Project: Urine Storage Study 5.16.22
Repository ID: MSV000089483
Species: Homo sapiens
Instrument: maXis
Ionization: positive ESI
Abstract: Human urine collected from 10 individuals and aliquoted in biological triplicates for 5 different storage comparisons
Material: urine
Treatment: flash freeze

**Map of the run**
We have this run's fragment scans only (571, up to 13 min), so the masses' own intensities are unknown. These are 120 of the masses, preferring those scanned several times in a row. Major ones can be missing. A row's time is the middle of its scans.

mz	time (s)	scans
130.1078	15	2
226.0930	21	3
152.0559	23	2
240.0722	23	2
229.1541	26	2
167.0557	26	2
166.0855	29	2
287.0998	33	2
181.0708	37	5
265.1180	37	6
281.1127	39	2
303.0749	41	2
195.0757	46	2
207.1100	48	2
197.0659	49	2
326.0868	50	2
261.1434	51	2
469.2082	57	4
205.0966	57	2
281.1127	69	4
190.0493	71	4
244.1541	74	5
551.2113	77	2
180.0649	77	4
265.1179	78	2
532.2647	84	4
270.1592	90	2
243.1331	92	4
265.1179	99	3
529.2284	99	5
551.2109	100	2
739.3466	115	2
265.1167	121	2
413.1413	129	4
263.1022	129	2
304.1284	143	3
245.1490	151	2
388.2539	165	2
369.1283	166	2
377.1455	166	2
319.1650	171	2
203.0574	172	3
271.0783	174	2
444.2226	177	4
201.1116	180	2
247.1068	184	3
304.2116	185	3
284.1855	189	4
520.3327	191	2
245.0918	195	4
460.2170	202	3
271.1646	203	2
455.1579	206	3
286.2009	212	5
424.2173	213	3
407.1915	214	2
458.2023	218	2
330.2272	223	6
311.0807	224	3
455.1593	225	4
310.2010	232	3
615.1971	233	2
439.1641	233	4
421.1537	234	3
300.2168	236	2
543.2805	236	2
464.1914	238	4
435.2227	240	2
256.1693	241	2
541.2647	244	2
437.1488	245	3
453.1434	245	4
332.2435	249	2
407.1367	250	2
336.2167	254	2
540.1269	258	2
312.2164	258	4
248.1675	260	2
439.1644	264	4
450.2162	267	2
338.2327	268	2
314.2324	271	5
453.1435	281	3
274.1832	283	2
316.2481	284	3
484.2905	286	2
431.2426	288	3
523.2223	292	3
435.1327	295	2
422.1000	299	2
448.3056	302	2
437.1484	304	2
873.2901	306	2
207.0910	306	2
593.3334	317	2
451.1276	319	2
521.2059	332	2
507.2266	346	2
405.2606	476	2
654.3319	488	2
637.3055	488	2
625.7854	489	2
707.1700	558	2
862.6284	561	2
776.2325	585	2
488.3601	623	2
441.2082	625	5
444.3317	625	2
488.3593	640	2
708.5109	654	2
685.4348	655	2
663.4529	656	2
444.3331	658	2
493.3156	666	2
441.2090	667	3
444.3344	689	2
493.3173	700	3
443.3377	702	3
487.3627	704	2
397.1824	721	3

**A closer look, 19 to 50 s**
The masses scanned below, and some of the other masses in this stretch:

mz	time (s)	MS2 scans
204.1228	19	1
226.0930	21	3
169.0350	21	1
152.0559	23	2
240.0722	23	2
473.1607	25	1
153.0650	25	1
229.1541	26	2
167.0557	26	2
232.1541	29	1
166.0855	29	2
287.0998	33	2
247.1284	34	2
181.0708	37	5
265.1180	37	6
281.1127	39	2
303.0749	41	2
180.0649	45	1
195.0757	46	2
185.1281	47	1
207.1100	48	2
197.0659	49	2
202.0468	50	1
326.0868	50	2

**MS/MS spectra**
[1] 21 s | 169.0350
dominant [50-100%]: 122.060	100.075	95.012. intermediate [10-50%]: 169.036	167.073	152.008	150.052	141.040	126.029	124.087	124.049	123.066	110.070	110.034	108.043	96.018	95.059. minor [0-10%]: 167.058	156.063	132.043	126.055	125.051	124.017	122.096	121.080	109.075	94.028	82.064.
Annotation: C5H5N4O3+; most likely C5H4N4O3 as [M+H]+. No structure assigned. Some main peaks are unassigned, so the spectrum may be mixed.

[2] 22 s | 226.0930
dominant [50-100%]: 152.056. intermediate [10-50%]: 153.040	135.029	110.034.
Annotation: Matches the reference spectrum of Acyclovir. Formula C8H11N5O3, ion [M+H]+, structure Nc1nc2c(ncn2COCCO)c(=O)[nH]1. Class: Organoheterocyclic compounds / Imidazopyrimidines.
Fragment ions:
  153.040 C5H5N4O2+ loss of C3H7NO
  152.056 C5H6N5O+ protonated guanine
  135.029 C5H3N4O+ loss of C3H9NO2
  110.034 C4H4N3O+ loss of C4H8N2O2

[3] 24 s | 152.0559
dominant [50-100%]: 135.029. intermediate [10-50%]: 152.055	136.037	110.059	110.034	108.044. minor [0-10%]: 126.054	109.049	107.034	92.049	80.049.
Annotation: The ion is C5H6N5O+. (p = 1.00). Class: Imidazopyrimidines. Possibly formed in the source.
Fragment ions:
  152.055 C5H6N5O+ precursor
  136.037 C5H4N4O+•
  135.029 C5H3N4O+ loss of NH3
  110.059 C4H6N4+•
  110.034 C4H4N3O+ loss of CH2N2
  107.034 C4H3N4+ loss of CH3NO

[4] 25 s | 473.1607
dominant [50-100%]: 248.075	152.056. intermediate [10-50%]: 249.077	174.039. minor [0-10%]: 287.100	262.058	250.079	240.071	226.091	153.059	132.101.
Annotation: Comes out with scan 2, and the two masses fit one molecule, C8H11N5O3, as [M+H]+ there and [2M+Na]+ here. That would make the ion C16H22N10NaO6+.
Fragment ions:
  248.075 C8H11N5NaO3+
  152.056 C5H6N5O+
  132.101 C6H14NO2+

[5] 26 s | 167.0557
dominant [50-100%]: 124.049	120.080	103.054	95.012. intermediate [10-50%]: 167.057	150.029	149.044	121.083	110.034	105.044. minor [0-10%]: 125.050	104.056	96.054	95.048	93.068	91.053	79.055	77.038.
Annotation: C6H7N4O2+; most likely C6H6N4O2 as [M+H]+. No structure assigned.

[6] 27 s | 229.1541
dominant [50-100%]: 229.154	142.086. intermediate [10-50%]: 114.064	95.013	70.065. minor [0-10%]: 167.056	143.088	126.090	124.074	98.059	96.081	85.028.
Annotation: [M]+ of C11H21N2O3; best candidate, uncertain: Tmap, CC(C(=O)N1CCCC1C(=O)[O-])[N+](C)(C)C. (p = 0.56).
Candidates for C11H20N2O3 [M]+, with the chance of each:
  Tmap, CC(C(=O)N1CCCC1C(=O)[O-])[N+](C)(C)C (56%)
  none of these (44%)
Fragment ions:
  229.154 C11H21N2O3+ precursor
  142.086 C7H12NO2+ loss of C4H9NO
  126.090 C7H12NO+ loss of C4H9NO2
  124.074 C7H10NO+ loss of C4H11NO2
  98.059 C5H8NO+ loss of C6H13NO2
  96.081 C6H10N+ loss of C5H11NO3
  95.013 C5H3O2+
  85.028 C4H5O2+ loss of C7H16N2O
  70.065 C4H8N+ loss of C7H13NO3

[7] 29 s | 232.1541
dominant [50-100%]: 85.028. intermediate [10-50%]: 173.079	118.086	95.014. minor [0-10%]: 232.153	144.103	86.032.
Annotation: The ion is C11H22NO4+. A better scan would help confirm this. (p = 0.98).
Fragment ions:
  232.153 C11H22NO4+ precursor
  118.086 C5H12NO2+ loss of C6H10O2
  85.028 C4H5O2+ loss of C7H17NO2

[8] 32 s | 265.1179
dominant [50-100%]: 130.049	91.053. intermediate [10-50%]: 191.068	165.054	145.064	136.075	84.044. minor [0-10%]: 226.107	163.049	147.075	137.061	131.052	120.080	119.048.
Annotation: C13H16N2O4, [M+H]+: Phenylacetylglutamine or an isomer (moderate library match). NC(=O)CCC(NC(=O)Cc1ccccc1)C(=O)O. Class: Organic acids and derivatives > Carboxylic acids and derivatives.
Fragment ions:
  147.075 C5H11N2O3+ loss of C8H6O
  136.075 C8H10NO+ loss of C5H7NO3
  130.049 C5H8NO3+ loss of C8H9NO
  91.053 C7H7+ loss of C6H10N2O4
  84.044 C4H6NO+ loss of C9H11NO3

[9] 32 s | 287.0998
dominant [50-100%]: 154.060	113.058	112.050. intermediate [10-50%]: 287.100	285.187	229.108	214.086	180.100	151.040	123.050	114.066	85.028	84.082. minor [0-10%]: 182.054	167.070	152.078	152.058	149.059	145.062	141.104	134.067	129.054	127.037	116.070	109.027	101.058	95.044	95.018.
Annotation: Appears at about the same time as scan 8, and together they fit one molecule, C13H16N2O4, as [M+H]+ there and [M+Na]+ here. [M+Na]+ of C13H16N2O4, probably Phenylacetylglutamine, NC(=O)CCC(NC(=O)Cc1ccccc1)C(=O)O. A better scan would help confirm this. (p = 0.80).
Candidates for C13H16N2O4 [M+Na]+, with the chance of each:
  Phenylacetylglutamine, NC(=O)CCC(NC(=O)Cc1ccccc1)C(=O)O (80%)
  none of these (20%)
Fragment ions:
  287.100 C13H16N2NaO4+ precursor
  214.086 C13H12NO2+
  180.100 C10H14NO2+ loss of C3H2NNaO2
  167.070 C9H11O3+ loss of C4H5N2NaO
  149.059 C9H9O2+ loss of C4H7N2NaO2
  145.062 C8H10NaO+ loss of C5H6N2O3
  129.054 C6H9O3+ loss of C7H7N2NaO
  113.058 C6H9O2+ loss of C7H7N2NaO2
  101.058 C5H9O2+ loss of C8H7N2NaO2
  85.028 C4H5O2+

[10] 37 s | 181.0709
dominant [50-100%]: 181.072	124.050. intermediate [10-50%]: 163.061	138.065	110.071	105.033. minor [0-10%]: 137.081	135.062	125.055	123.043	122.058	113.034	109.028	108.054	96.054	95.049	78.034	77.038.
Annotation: C7H9N4O2+; most likely C7H8N4O2 as [M+H]+. No structure assigned. (p = 0.99).
Candidates for C7H8N4O2 [M+H]+, with the chance of each:
  Theobromine, Cn1cnc2c1c(=O)[nH]c(=O)n2C (16%)
  3,7-dimethyl-9H-purine-6,8-dione, Cn1cnc(=O)c2c1[nH]c(=O)n2C (7%)
  1,7-dimethyl-9H-purine-6,8-dione, Cn1cnc2[nH]c(=O)n(C)c2c1=O (5%)
  1,9-dimethyl-7H-purine-6,8-dione, Cn1cnc2c([nH]c(=O)n2C)c1=O (4%)
  none of these (68%)
Fragment ions:
  181.072 C7H9N4O2+ precursor
  163.061 C7H7N4O+ loss of H2O
  138.065 C6H8N3O+ loss of HNCO
  137.081 C6H9N4+ loss of CO2
  124.050 C5H6N3O+ loss of C2H3NO
  113.034 C4H5N2O2+ loss of C3H4N2
  110.071 C5H8N3+ loss of C2HNO2
  96.054 C4H6N3+ loss of C3H3NO2
  78.034 C5H4N+ loss of C2H5N3O2

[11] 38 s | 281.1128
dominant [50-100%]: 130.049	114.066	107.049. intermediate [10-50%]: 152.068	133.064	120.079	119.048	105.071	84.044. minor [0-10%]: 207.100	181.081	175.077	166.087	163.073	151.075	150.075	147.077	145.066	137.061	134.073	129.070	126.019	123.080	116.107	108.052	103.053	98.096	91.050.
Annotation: C13H17N2O5+; most likely C13H16N2O5 as [M+H]+. No structure assigned. (p = 0.99). Class: Carboxylic acids and derivatives.
Candidates for C13H16N2O5 [M+H]+, with the chance of each:
  NC(=O)CCC(NC(=O)Cc1ccc(O)cc1)C(=O)O (in silico) (15%)
  3-hydroxyphenylacetoylglutamine, NC(=O)CCC(NC(=O)Cc1cccc(O)c1)C(=O)O (4%)
  none of these (81%)
Fragment ions:
  207.100 C12H15O3+ loss of CH2N2O2
  181.081 C5H13N2O5+ loss of C8H4
  151.075 C9H11O2+ loss of C4H6N2O3
  150.075 C5H12NO4+ loss of C8H5NO
  133.064 C9H9O+ loss of C4H8N2O4
  130.049 C5H8NO3+ loss of C8H9NO2
  129.070 C10H9+ loss of C3H8N2O5
  123.080 C8H11O+ loss of C5H6N2O4
  119.048 C8H7O+ loss of C5H10N2O4
  107.049 C7H7O+ loss of C6H10N2O4
  98.096 C6H12N+ loss of C7H5NO5
  91.050 C2H7N2O2+ loss of C11H10O3
  84.044 C4H6NO+ loss of C9H11NO4

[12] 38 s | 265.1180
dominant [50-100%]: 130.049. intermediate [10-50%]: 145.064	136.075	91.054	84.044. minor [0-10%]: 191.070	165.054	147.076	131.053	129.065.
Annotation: Appears at about the same time as scan 9, and together they fit one molecule, C13H16N2O4, as [M+Na]+ there and [M+H]+ here. Putatively Phenylacetylglutamine (C13H16N2O4, [M+H]+): NC(=O)CCC(NC(=O)Cc1ccccc1)C(=O)O. (Organic acids and derivatives / Carboxylic acids and derivatives).
Fragment ions:
  147.076 C5H11N2O3+ (piece *NC(CCC(N)=O)C(=O)O)
  136.075 C8H10NO+ (piece *NC(=O)Cc1ccccc1)
  130.049 C5H8NO3+ (piece *C(CCC(N)=O)C(=O)O)
  129.065 C5H9N2O2+ loss of C8H8O2
  91.054 C7H7+ benzyl/tropylium
  84.044 C4H6NO+ loss of C9H11NO3

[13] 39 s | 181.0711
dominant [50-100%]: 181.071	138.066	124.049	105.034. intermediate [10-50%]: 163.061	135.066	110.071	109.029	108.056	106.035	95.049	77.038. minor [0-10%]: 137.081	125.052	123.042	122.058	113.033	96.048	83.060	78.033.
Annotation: C7H9N4O2+; most likely C7H8N4O2 as [M+H]+. No structure assigned. (p = 0.99).
Candidates for C7H8N4O2 [M+H]+, with the chance of each:
  Theobromine, Cn1cnc2c1c(=O)[nH]c(=O)n2C (16%)
  3,7-dimethyl-9H-purine-6,8-dione, Cn1cnc(=O)c2c1[nH]c(=O)n2C (7%)
  1,7-dimethyl-9H-purine-6,8-dione, Cn1cnc2[nH]c(=O)n(C)c2c1=O (5%)
  1,9-dimethyl-7H-purine-6,8-dione, Cn1cnc2c([nH]c(=O)n2C)c1=O (4%)
  none of these (68%)
Fragment ions:
  181.071 C7H9N4O2+ precursor
  163.061 C7H7N4O+ loss of H2O
  138.066 C6H8N3O+ loss of HNCO
  137.081 C6H9N4+ loss of CO2
  135.066 C6H7N4+ loss of CH2O2
  124.049 C5H6N3O+ loss of C2H3NO
  110.071 C5H8N3+ loss of C2HNO2
  108.056 C5H6N3+ loss of C2H3NO2
  83.060 C4H7N2+ loss of C3H2N2O2
  78.033 C5H4N+ loss of C2H5N3O2

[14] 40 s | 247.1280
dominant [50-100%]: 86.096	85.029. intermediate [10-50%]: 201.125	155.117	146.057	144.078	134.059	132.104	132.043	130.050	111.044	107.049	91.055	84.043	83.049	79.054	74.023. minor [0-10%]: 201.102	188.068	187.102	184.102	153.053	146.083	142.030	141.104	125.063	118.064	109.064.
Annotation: C10H19N2O5+; most likely C10H18N2O5 as [M+H]+. No structure assigned. (p = 0.95).
Fragment ions:
  155.117 C8H15N2O+ loss of C2H4O4
  153.053 C8H9O3+
  134.059 C8H8NO+
  132.043 C8H6NO+
  130.050 C5H8NO3+ loss of C5H11NO2
  118.064 C8H8N+
  111.044 C6H7O2+ loss of C4H12N2O3
  109.064 C7H9O+ loss of C3H10N2O4
  107.049 C7H7O+
  91.055 C7H7+
  86.096 C5H12N+ loss of C5H7NO5
  85.029 C4H5O2+ loss of C6H14N2O3
  84.043 C4H6NO+ loss of C6H13NO4
  83.049 C5H7O+ loss of C5H12N2O4
  79.054 C6H7+ loss of C4H12N2O5
  74.023 C2H4NO2+ loss of C8H15NO3

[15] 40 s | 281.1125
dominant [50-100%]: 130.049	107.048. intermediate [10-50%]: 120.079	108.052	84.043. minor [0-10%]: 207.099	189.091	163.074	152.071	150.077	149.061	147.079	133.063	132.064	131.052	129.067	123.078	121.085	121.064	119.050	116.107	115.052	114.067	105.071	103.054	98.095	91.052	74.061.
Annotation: C13H17N2O5+; most likely C13H16N2O5 as [M+H]+. No structure assigned. (p = 0.92). Class: Carboxylic acids and derivatives. A better scan would help confirm this.
Candidates for C13H16N2O5 [M+H]+, with the chance of each:
  NC(=O)CCC(NC(=O)Cc1ccc(O)cc1)C(=O)O (in silico) (13%)
  3-hydroxyphenylacetoylglutamine, NC(=O)CCC(NC(=O)Cc1cccc(O)c1)C(=O)O (4%)
  none of these (83%)
Fragment ions:
  189.091 C12H13O2+ loss of CH4N2O3
  163.074 C10H11O2+ loss of C3H6N2O3
  152.071 C8H10NO2+ loss of C5H7NO3
  133.063 C9H9O+ loss of C4H8N2O4
  132.064 C5H10NO3+ loss of C8H7NO2
  130.049 C5H8NO3+ loss of C8H9NO2
  121.064 C8H9O+ loss of C5H8N2O4
  107.048 C7H7O+ loss of C6H10N2O4
  103.054 C8H7+ loss of C5H10N2O5
  98.095 C6H12N+ loss of C7H5NO5
  84.043 C4H6NO+ loss of C9H11NO4

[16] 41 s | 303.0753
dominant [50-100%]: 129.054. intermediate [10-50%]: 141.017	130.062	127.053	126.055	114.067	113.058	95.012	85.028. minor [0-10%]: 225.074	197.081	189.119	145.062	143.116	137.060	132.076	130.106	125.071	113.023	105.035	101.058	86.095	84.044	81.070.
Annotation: Elutes with scan 8, and the two masses fit one molecule, C13H16N2O4, as [M+H]+ there and [M+K]+ here. Going by this scan only: Formula candidates: C10H15N4O5S+, score 0.23. Small ions: 127.053 C10H7+, 126.055 C6H8NO2+, 125.071 C6H9N2O+, 113.023 C5H5O3+, 95.012 C5H3O2+, 86.095 C5H12N+, 85.028 C4H5O2+, 84.044 C4H6NO+, 81.070 C6H9+.

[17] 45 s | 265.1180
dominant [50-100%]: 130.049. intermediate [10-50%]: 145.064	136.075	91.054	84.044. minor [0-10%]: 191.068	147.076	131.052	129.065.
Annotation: This mass peaks at the same time as that of scan 9, and together they fit one molecule, C13H16N2O4, as [M+Na]+ there and [M+H]+ here. Neutral formula C13H16N2O4 ([M+H]+); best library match Phenylacetylglutamine, SMILES NC(=O)CCC(NC(=O)Cc1ccccc1)C(=O)O. (Carboxylic acids and derivatives).
Fragment ions:
  147.076 C5H11N2O3+ (piece *NC(CCC(N)=O)C(=O)O)
  136.075 C8H10NO+ (piece *NC(=O)Cc1ccccc1)
  130.049 C5H8NO3+ (piece *C(CCC(N)=O)C(=O)O)
  129.065 C5H9N2O2+ loss of C8H8O2
  91.054 C7H7+ benzyl/tropylium
  84.044 C4H6NO+ loss of C9H11NO3

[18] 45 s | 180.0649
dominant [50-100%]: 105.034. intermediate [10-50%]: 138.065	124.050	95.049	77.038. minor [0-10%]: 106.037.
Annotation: Ion formula probably C9H10NO3+. The call may need more than this one scan. (p = 0.67).
Fragment ions:
  105.034 C7H5O+ loss of C2H5NO2
  95.049 C6H7O+ loss of C3H3NO2
  77.038 C6H5+ loss of C3H5NO3

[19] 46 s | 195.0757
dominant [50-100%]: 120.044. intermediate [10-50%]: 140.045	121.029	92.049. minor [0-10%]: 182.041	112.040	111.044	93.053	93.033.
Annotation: [M+H]+ of C9H10N2O3, probably 4-Aminohippuric acid, Nc1ccc(C(=O)NCC(=O)O)cc1. (p = 0.79). Class: Benzene and substituted derivatives.
Candidates for C9H10N2O3 [M+H]+, with the chance of each:
  4-Aminohippuric acid, Nc1ccc(C(=O)NCC(=O)O)cc1 (79%)
  none of these (21%)
Fragment ions:
  121.029 C7H5O2+ loss of C2H6N2O
  120.044 C7H6NO+ (piece *C(=O)c1ccc(N)cc1)
  111.044 C6H7O2+ loss of C3H4N2O
  93.033 C6H5O+ loss of C3H6N2O2
  92.049 C6H6N+ (piece *c1ccc(N)cc1)

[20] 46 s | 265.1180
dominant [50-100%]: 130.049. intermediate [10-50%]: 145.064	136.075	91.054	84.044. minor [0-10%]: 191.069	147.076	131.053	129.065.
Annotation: This mass peaks at the same time as that of scan 9, and the two masses fit one molecule, C13H16N2O4, as [M+Na]+ there and [M+H]+ here. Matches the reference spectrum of Phenylacetylglutamine. Formula C13H16N2O4, ion [M+H]+, structure NC(=O)CCC(NC(=O)Cc1ccccc1)C(=O)O. (Organic acids and derivatives / Carboxylic acids and derivatives).
Fragment ions:
  147.076 C5H11N2O3+ (piece *NC(CCC(N)=O)C(=O)O)
  136.075 C8H10NO+ (piece *NC(=O)Cc1ccccc1)
  130.049 C5H8NO3+ (piece *C(CCC(N)=O)C(=O)O)
  129.065 C5H9N2O2+ loss of C8H8O2
  91.054 C7H7+ benzyl/tropylium
  84.044 C4H6NO+ loss of C9H11NO3

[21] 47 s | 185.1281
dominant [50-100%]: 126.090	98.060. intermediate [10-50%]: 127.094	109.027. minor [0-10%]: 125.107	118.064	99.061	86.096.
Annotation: [M+H]+ of C9H16N2O2, probably N-[3-(2-oxopyrrolidin-1-yl)propyl]acetamide, CC(=O)NCCCN1CCCC1=O. (p = 0.76). Class: Pyrrolidines.
Candidates for C9H16N2O2 [M+H]+, with the chance of each:
  N-[3-(2-oxopyrrolidin-1-yl)propyl]acetamide, CC(=O)NCCCN1CCCC1=O (76%)
  none of these (24%)
Fragment ions:
  126.090 C7H12NO+ (piece *CCCN1CCCC1=O)
  125.107 C7H13N2+ loss of C2H4O2
  118.064 C8H8N+
  98.060 C5H8NO+ loss of C4H9NO
  86.096 C5H12N+ loss of C4H5NO2

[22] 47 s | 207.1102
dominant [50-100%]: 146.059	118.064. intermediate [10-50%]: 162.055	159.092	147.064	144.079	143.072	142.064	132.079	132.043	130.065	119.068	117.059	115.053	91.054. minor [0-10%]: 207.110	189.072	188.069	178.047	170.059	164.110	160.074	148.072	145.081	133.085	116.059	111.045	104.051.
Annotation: Comes out with scan 21, and together they fit one molecule, C9H16N2O2, as [M+H]+ there and [M+Na]+ here. That would make the ion C9H16N2NaO2+.

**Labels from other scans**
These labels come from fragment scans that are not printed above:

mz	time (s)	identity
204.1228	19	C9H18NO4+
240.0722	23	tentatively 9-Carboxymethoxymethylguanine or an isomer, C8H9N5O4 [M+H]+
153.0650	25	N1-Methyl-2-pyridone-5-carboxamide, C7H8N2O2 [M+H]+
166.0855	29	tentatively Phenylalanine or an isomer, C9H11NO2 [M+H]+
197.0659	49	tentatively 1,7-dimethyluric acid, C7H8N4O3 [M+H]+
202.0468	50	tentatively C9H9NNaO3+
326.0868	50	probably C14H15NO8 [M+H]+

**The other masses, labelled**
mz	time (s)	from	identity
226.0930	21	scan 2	putatively Acyclovir, C8H11N5O3 [M+H]+
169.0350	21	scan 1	probably C5H4N4O3 [M+H]+ (the spectrum may be mixed)
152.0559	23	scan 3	C5H6N5O+
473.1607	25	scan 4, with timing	probably [2M+Na]+ of the molecule that gives 226.0930 (putatively Acyclovir)
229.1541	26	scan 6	tentatively Tmap, C11H21N2O3 [M]+
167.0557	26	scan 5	probably C6H6N4O2 [M+H]+
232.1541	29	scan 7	probably C11H22NO4+
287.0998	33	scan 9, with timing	probably [M+Na]+ of the molecule that gives 265.1180 (putatively Phenylacetylglutamine)
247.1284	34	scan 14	probably C10H18N2O5 [M+H]+
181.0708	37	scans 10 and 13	probably C7H8N4O2 [M+H]+
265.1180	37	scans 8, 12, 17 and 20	putatively Phenylacetylglutamine, C13H16N2O4 [M+H]+
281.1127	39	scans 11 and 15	probably C13H16N2O5 [M+H]+
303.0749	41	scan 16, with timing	probably [M+K]+ of the molecule that gives 265.1180 (putatively Phenylacetylglutamine)
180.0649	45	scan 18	tentatively C9H10NO3+
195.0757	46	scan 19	likely 4-Aminohippuric acid, C9H10N2O3 [M+H]+
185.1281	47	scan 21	likely N-[3-(2-oxopyrrolidin-1-yl)propyl]acetamide, C9H16N2O2 [M+H]+
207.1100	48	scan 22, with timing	probably [M+Na]+ of the molecule that gives 185.1281 (likely N-[3-(2-oxopyrrolidin-1-yl)propyl]acetamide)

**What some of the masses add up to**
- At 21 s, 2 masses probably come from one molecule, putatively Acyclovir (C8H11N5O3): 226.0930 [M+H]+ and 473.1607 [2M+Na]+.
- At 37 s, 3 masses probably come from one molecule, putatively Phenylacetylglutamine (C13H16N2O4): 265.1180 [M+H]+, 287.0998 [M+Na]+ and 303.0749 [M+K]+.
- At 47 s, 2 masses probably come from one molecule, likely N-[3-(2-oxopyrrolidin-1-yl)propyl]acetamide (C9H16N2O2): 185.1281 [M+H]+ and 207.1100 [M+Na]+.